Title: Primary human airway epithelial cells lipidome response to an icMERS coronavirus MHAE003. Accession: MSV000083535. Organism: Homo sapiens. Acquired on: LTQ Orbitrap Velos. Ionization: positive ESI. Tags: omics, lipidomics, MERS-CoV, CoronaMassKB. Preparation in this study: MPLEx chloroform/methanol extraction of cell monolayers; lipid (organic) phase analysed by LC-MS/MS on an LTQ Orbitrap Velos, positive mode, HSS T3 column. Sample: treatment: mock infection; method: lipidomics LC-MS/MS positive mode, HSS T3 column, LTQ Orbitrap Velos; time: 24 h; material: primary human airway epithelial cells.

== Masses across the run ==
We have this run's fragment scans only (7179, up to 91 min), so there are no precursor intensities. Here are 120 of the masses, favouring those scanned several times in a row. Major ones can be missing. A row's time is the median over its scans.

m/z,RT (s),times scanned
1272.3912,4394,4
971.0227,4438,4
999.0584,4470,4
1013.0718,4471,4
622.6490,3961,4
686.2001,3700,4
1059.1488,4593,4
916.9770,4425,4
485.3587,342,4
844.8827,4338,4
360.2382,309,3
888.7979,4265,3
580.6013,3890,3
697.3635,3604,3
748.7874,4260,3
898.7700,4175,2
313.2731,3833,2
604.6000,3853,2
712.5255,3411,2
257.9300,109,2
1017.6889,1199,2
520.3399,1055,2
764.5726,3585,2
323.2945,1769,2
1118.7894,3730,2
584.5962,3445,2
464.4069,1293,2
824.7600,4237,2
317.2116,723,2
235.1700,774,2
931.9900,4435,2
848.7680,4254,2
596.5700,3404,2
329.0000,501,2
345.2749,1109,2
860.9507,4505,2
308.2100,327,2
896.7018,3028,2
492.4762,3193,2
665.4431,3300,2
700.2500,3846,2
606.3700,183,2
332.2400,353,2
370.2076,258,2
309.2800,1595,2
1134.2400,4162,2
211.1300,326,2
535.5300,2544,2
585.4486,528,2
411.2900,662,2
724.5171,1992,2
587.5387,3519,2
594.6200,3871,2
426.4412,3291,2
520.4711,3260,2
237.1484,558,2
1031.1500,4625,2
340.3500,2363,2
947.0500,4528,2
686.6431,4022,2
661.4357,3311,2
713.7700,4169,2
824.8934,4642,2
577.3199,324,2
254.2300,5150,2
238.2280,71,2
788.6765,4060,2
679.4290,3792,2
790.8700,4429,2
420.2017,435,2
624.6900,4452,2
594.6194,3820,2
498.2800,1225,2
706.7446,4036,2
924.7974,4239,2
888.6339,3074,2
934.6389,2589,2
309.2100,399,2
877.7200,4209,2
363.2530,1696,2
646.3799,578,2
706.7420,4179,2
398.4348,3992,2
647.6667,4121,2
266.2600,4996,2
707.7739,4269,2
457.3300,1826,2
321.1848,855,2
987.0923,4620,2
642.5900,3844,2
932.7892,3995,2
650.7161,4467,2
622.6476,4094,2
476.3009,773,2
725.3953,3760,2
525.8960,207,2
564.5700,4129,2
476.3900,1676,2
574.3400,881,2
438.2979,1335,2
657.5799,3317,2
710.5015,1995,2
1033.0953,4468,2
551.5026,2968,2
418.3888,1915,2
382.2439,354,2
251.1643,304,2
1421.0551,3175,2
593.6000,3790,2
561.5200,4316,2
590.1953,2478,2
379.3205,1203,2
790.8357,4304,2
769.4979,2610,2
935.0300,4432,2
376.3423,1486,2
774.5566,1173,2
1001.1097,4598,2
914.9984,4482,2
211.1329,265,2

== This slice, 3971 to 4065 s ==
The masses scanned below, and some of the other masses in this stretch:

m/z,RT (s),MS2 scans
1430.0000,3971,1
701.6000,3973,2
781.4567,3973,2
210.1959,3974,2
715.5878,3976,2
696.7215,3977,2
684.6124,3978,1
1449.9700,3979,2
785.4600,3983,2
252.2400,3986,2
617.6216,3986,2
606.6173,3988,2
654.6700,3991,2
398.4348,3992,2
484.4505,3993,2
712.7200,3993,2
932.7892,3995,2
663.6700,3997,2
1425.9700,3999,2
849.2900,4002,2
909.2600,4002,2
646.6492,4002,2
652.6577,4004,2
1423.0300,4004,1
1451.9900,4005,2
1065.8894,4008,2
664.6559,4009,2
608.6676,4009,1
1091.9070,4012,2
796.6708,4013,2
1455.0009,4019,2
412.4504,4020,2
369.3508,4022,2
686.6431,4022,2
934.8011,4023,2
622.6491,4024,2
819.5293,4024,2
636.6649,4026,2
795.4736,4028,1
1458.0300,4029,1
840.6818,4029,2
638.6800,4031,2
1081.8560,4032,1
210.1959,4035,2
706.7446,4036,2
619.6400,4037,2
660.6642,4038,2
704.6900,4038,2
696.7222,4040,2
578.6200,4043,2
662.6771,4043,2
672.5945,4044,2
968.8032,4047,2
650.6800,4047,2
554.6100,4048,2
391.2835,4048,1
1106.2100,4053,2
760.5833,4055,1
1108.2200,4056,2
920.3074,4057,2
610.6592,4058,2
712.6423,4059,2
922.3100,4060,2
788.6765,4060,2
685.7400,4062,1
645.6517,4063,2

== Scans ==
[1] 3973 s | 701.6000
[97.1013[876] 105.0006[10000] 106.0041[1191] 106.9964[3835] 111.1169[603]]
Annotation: By mass alone: 111.1169 C8H15+, 97.1013 C7H13+.

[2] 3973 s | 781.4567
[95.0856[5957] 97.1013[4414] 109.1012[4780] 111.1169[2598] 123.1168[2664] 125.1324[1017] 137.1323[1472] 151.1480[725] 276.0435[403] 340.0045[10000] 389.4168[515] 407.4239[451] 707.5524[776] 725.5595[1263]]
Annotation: By mass alone: 151.1480 C11H19+, 137.1323 C10H17+, 125.1324 C9H17+, 123.1168 C9H15+, 111.1169 C8H15+, 109.1012 C8H13+, 97.1013 C7H13+, 95.0856 C7H11+.

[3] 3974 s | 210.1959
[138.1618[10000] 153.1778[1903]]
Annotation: Ion formula C12H24N3+; adduct and structure open. A better scan would help confirm this. Much of the strong signal is not assigned to this ion.

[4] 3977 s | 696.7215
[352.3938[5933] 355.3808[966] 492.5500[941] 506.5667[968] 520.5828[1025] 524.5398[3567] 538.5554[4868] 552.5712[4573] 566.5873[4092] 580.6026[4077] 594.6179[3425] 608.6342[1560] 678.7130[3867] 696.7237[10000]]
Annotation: Reads as inorganic or metal-containing ion. Estimated probability 0.80.

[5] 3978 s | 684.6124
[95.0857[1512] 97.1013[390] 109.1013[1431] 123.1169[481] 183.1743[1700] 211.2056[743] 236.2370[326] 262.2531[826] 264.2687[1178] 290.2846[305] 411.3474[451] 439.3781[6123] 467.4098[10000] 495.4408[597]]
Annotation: [M+NH4]+ of TG 38:0, C41H78O6 (rule-based lipid annotation).
Fragment ions:
95.0857 C7H11+
109.1013 C8H13+
123.1169 C9H15+
183.1743 C12H23O+
211.2056 C14H27O+
262.2531 C18H32N+
264.2687 C18H34N+
411.3474 C25H47O4+
439.3781 C27H51O4+
467.4098 C29H55O4+
495.4408 C31H59O4+

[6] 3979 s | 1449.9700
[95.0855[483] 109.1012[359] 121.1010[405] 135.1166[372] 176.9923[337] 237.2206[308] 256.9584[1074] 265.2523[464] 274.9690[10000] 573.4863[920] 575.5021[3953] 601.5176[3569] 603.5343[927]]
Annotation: Tentative composition C79H144NaO17P2+. Estimated probability 0.64.
Fragment ions:
95.0855 C7H11+
121.1010 C9H13+
256.9584 C3H8NaO8P2+
265.2523 C18H33O+
274.9690 C3H10NaO9P2+

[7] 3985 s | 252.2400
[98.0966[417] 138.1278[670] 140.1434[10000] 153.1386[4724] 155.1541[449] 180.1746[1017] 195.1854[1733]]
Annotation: C15H30N3+; most likely C15H29N3 as [M+H]+. No structure assigned. Estimated probability 0.76.
Fragment ions:
98.0966 C6H12N+
138.1278 C9H16N+
140.1434 C9H18N+
153.1386 C9H17N2+
155.1541 C9H19N2+
180.1746 C12H22N+
195.1854 C12H23N2+

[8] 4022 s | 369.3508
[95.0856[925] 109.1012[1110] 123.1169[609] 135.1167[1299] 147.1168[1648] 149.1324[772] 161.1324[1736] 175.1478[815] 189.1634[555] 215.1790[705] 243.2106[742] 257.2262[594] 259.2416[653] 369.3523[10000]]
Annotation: Ion formula C27H45+; adduct and structure open. Estimated probability 1.00.
Fragment ions:
95.0856 C7H11+
109.1012 C8H13+
123.1169 C9H15+
135.1167 C10H15+
147.1168 C11H15+
149.1324 C11H17+
161.1324 C12H17+
175.1478 C13H19+
189.1634 C14H21+
215.1790 C16H23+
243.2106 C18H27+
257.2262 C19H29+
259.2416 C19H31+
369.3523 C27H45+ (precursor)

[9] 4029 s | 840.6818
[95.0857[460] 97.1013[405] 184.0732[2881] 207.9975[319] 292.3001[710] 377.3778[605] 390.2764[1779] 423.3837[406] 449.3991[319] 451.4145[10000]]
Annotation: A weak lead: PE O-44:3, C49H94NO7P, [M+H]+. Estimated probability 0.56.
Fragment ions:
95.0857 C7H11+
97.1013 C7H13+
184.0732 C5H15NO4P+
292.3001 C20H38N+
377.3778 C26H49O+
390.2764 C20H41NO4P+
423.3837 C27H51O3+
451.4145 C29H55O3+

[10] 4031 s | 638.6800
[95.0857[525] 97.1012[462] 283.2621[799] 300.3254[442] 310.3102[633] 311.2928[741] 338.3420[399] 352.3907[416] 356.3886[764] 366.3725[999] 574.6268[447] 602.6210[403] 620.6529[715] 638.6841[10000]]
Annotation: Tentative composition C42H88NO2+. A better scan would help confirm this. Estimated probability 0.89.
Fragment ions:
95.0857 C7H11+
97.1012 C7H13+
283.2621 C18H35O2+
300.3254 C19H42NO+
310.3102 C20H40NO+
311.2928 C20H39O2+
338.3420 C22H44NO+
356.3886 C23H50NO+
574.6268 C40H80N+
638.6841 C42H88NO2+ (precursor)

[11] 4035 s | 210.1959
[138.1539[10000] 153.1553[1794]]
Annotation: Ion formula C12H24N3+; adduct and structure open. A better scan would help confirm this. Much of the strong signal is not assigned to this ion.

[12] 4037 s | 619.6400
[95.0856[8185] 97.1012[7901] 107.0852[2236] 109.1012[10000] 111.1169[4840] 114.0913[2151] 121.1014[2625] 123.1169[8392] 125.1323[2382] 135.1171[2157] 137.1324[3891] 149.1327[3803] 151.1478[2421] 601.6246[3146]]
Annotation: C42H83O2+; most likely C42H82O2 as [M+H]+. No structure assigned. Estimated probability 0.84.
Fragment ions:
95.0856 C7H11+
97.1012 C7H13+
107.0852 C8H11+
109.1012 C8H13+
111.1169 C8H15+
121.1014 C9H13+
123.1169 C9H15+
125.1323 C9H17+
135.1171 C10H15+
137.1324 C10H17+
149.1327 C11H17+
151.1478 C11H19+
601.6246 C42H81O+

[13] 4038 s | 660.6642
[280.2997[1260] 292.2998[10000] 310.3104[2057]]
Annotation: Ion formula C44H86NO2+; adduct and structure open. Estimated probability 1.00. Likely class: Sphingolipids.
Fragment ions:
280.2997 C19H38N+
292.2998 C20H38N+
310.3104 C20H40NO+

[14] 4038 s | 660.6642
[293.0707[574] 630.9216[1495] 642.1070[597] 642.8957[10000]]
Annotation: Ion formula C44H86NO2+; adduct and structure open. A better scan would help confirm this. Much of the strong signal is not assigned to this ion.

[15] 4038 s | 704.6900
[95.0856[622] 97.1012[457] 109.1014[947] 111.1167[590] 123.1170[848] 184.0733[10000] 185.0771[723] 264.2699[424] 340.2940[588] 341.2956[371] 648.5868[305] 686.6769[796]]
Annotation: By mass alone: 123.1170 C9H15+, 111.1167 C8H15+, 109.1014 C8H13+, 95.0856 C7H11+.

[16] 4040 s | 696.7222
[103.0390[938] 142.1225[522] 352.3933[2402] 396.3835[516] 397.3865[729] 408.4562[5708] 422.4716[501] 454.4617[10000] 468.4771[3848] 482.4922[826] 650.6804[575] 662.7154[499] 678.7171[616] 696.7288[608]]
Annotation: Tentative formulas, best first: C45H94NO3+, score 0.54. If C45H94NO3+: fragment formulas: 678.7171 C45H92NO2+, 650.6804 C43H88NO2+, 482.4922 C31H64NO2+, 468.4771 C30H62NO2+, 454.4617 C29H60NO2+, 422.4716 C29H60N+, 408.4562 C28H58N+, 352.3933 C24H50N+, 103.0390 C4H7O3+.

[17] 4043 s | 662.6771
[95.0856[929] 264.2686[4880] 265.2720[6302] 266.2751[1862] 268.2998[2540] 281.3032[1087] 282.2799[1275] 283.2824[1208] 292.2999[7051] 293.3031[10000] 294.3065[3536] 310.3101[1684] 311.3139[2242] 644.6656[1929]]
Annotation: Neutral losses: H2O to 644.6656. By mass alone: 95.0856 C7H11+.

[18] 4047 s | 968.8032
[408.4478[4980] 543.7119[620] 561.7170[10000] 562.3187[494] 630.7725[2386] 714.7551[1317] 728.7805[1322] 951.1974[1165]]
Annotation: Tentative composition C57H111NO8P+. A better scan would help confirm this.

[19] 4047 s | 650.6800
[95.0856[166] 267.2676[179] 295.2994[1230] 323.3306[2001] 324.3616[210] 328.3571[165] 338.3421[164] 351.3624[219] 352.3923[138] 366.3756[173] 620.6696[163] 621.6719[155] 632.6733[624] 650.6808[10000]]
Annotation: Tentative composition C43H88NO2+. Estimated probability 0.61.
Fragment ions:
95.0856 C7H11+
267.2676 C18H35O+
295.2994 C20H39O+
323.3306 C22H43O+
324.3616 C22H46N+
328.3571 C21H46NO+
338.3421 C22H44NO+
351.3624 C24H47O+
352.3923 C24H50N+
366.3756 C24H48NO+
620.6696 C42H86NO+
632.6733 C43H86NO+
650.6808 C43H88NO2+ (precursor)

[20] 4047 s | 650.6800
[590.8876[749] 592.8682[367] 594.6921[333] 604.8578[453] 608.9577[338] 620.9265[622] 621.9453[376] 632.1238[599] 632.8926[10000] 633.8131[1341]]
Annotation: Tentative composition C43H88NO2+. A better scan would help confirm this.

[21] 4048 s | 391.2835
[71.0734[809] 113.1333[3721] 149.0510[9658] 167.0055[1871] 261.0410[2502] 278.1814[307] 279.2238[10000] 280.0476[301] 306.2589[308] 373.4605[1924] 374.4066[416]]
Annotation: Tentative composition C24H39O4+. A better scan would help confirm this. Much of the strong signal is not assigned to this ion.

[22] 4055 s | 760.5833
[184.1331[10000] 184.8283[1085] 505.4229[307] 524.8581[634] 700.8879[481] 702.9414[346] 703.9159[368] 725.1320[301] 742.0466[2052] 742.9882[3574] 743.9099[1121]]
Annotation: Probably PC 34:1, C42H82NO8P, as [M+H]+. Estimated probability 0.89.
Fragment ions:
184.1331 C10H18NO2+

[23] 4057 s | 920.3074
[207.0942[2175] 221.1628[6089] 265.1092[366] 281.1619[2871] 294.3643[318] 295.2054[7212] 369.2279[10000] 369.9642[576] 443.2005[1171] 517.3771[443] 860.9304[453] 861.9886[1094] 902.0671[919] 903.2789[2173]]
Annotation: Tentative composition C39H54NO24+. A better scan would help confirm this. Estimated probability 0.65.
Fragment ions:
281.1619 C15H23NO4+•
295.2054 C21H27O+
369.2279 C20H33O6+
443.2005 C32H27O2+
903.2789 C39H51O24+

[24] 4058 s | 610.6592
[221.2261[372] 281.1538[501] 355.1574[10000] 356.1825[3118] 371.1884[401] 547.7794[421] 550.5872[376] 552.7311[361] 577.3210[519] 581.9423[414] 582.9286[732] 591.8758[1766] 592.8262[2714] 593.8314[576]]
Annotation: Reads as siloxane background ion. A better scan would help confirm this. Estimated probability 0.93.

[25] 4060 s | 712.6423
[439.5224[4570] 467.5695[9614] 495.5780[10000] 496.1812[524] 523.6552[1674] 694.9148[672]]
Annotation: Tentative composition C43H86NO6+.

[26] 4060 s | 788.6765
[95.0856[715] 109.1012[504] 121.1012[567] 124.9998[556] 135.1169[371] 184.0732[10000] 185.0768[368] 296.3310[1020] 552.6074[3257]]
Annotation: By mass alone: 121.1012 C9H13+, 109.1012 C8H13+, 95.0856 C7H11+.

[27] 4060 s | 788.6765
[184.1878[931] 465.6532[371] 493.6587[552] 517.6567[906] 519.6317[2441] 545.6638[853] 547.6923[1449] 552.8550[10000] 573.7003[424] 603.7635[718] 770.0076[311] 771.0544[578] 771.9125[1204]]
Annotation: Tentative composition C49H90NO6+. A better scan would help confirm this. Much of the strong signal is not assigned to this ion.

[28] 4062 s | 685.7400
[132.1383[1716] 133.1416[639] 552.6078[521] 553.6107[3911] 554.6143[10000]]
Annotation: Reads as inorganic or metal-containing ion. A better scan would help confirm this. Estimated probability 0.78.

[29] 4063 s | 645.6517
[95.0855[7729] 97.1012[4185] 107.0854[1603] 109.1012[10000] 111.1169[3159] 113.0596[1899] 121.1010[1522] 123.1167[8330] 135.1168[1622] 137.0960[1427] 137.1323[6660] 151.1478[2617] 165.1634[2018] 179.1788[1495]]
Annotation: Tentative composition C44H85O2+. Estimated probability 0.64.
Fragment ions:
95.0855 C7H11+
97.1012 C7H13+
107.0854 C8H11+
109.1012 C8H13+
111.1169 C8H15+
113.0596 C6H9O2+
121.1010 C9H13+
123.1167 C9H15+
135.1168 C10H15+
137.0960 C9H13O+
137.1323 C10H17+
151.1478 C11H19+
165.1634 C12H21+
179.1788 C13H23+

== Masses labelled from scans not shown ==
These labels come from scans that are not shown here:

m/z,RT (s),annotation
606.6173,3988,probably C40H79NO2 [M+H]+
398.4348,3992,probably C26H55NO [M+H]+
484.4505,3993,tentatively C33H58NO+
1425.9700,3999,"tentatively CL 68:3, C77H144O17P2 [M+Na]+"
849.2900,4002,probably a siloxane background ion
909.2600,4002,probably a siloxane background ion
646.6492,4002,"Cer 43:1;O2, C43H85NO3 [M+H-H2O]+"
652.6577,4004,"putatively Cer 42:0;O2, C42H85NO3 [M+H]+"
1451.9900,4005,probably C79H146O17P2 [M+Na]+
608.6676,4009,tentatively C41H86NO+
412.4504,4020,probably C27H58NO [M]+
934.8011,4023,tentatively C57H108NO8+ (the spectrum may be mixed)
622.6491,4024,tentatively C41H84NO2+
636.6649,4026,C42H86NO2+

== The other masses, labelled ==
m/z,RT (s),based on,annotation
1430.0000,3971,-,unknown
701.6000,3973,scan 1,unknown
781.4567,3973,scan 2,unknown
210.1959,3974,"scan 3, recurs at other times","probably C12H24N3+ (the spectrum may be mixed) (perhaps background, or a peak's tail)"
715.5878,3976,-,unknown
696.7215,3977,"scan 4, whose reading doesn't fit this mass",unknown
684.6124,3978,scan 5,"TG 38:0, C41H78O6 [M+NH4]+"
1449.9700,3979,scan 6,tentatively C79H144NaO17P2+
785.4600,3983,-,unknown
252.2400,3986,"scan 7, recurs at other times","probably C15H29N3 [M+H]+ (perhaps background, or a peak's tail)"
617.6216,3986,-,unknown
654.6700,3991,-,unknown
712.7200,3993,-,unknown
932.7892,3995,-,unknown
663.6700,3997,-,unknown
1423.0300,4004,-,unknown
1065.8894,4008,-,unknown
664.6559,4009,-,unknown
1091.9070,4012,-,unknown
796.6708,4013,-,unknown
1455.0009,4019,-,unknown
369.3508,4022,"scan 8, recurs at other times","C27H45+ (perhaps background, or a peak's tail)"
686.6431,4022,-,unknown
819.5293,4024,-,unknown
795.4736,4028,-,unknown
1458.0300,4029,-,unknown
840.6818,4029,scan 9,"tentatively PE O-44:3, C49H94NO7P [M+H]+"
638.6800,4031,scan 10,tentatively C42H88NO2+
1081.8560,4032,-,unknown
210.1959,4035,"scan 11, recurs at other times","probably C12H24N3+ (the spectrum may be mixed) (perhaps background, or a peak's tail)"
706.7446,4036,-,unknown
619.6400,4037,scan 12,probably C42H82O2 [M+H]+
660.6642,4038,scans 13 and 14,C44H86NO2+
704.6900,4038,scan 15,unknown
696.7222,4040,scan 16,unknown
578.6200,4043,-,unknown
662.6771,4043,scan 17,unknown
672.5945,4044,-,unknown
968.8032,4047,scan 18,tentatively C57H111NO8P+
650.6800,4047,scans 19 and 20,tentatively C43H88NO2+
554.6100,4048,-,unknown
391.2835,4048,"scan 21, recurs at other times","tentatively C24H39O4+ (the spectrum may be mixed) (perhaps background, or a peak's tail)"
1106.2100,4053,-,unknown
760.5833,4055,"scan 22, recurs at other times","likely PC 34:1, C42H82NO8P [M+H]+ (perhaps background, or a peak's tail)"
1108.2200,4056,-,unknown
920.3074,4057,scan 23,tentatively C39H54NO24+
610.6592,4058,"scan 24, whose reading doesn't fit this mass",unknown
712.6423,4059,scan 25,tentatively C43H86NO6+
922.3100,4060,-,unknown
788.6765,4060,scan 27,tentatively C49H90NO6+ (the spectrum may be mixed)
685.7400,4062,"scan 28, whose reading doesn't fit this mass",unknown
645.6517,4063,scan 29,tentatively C44H85O2+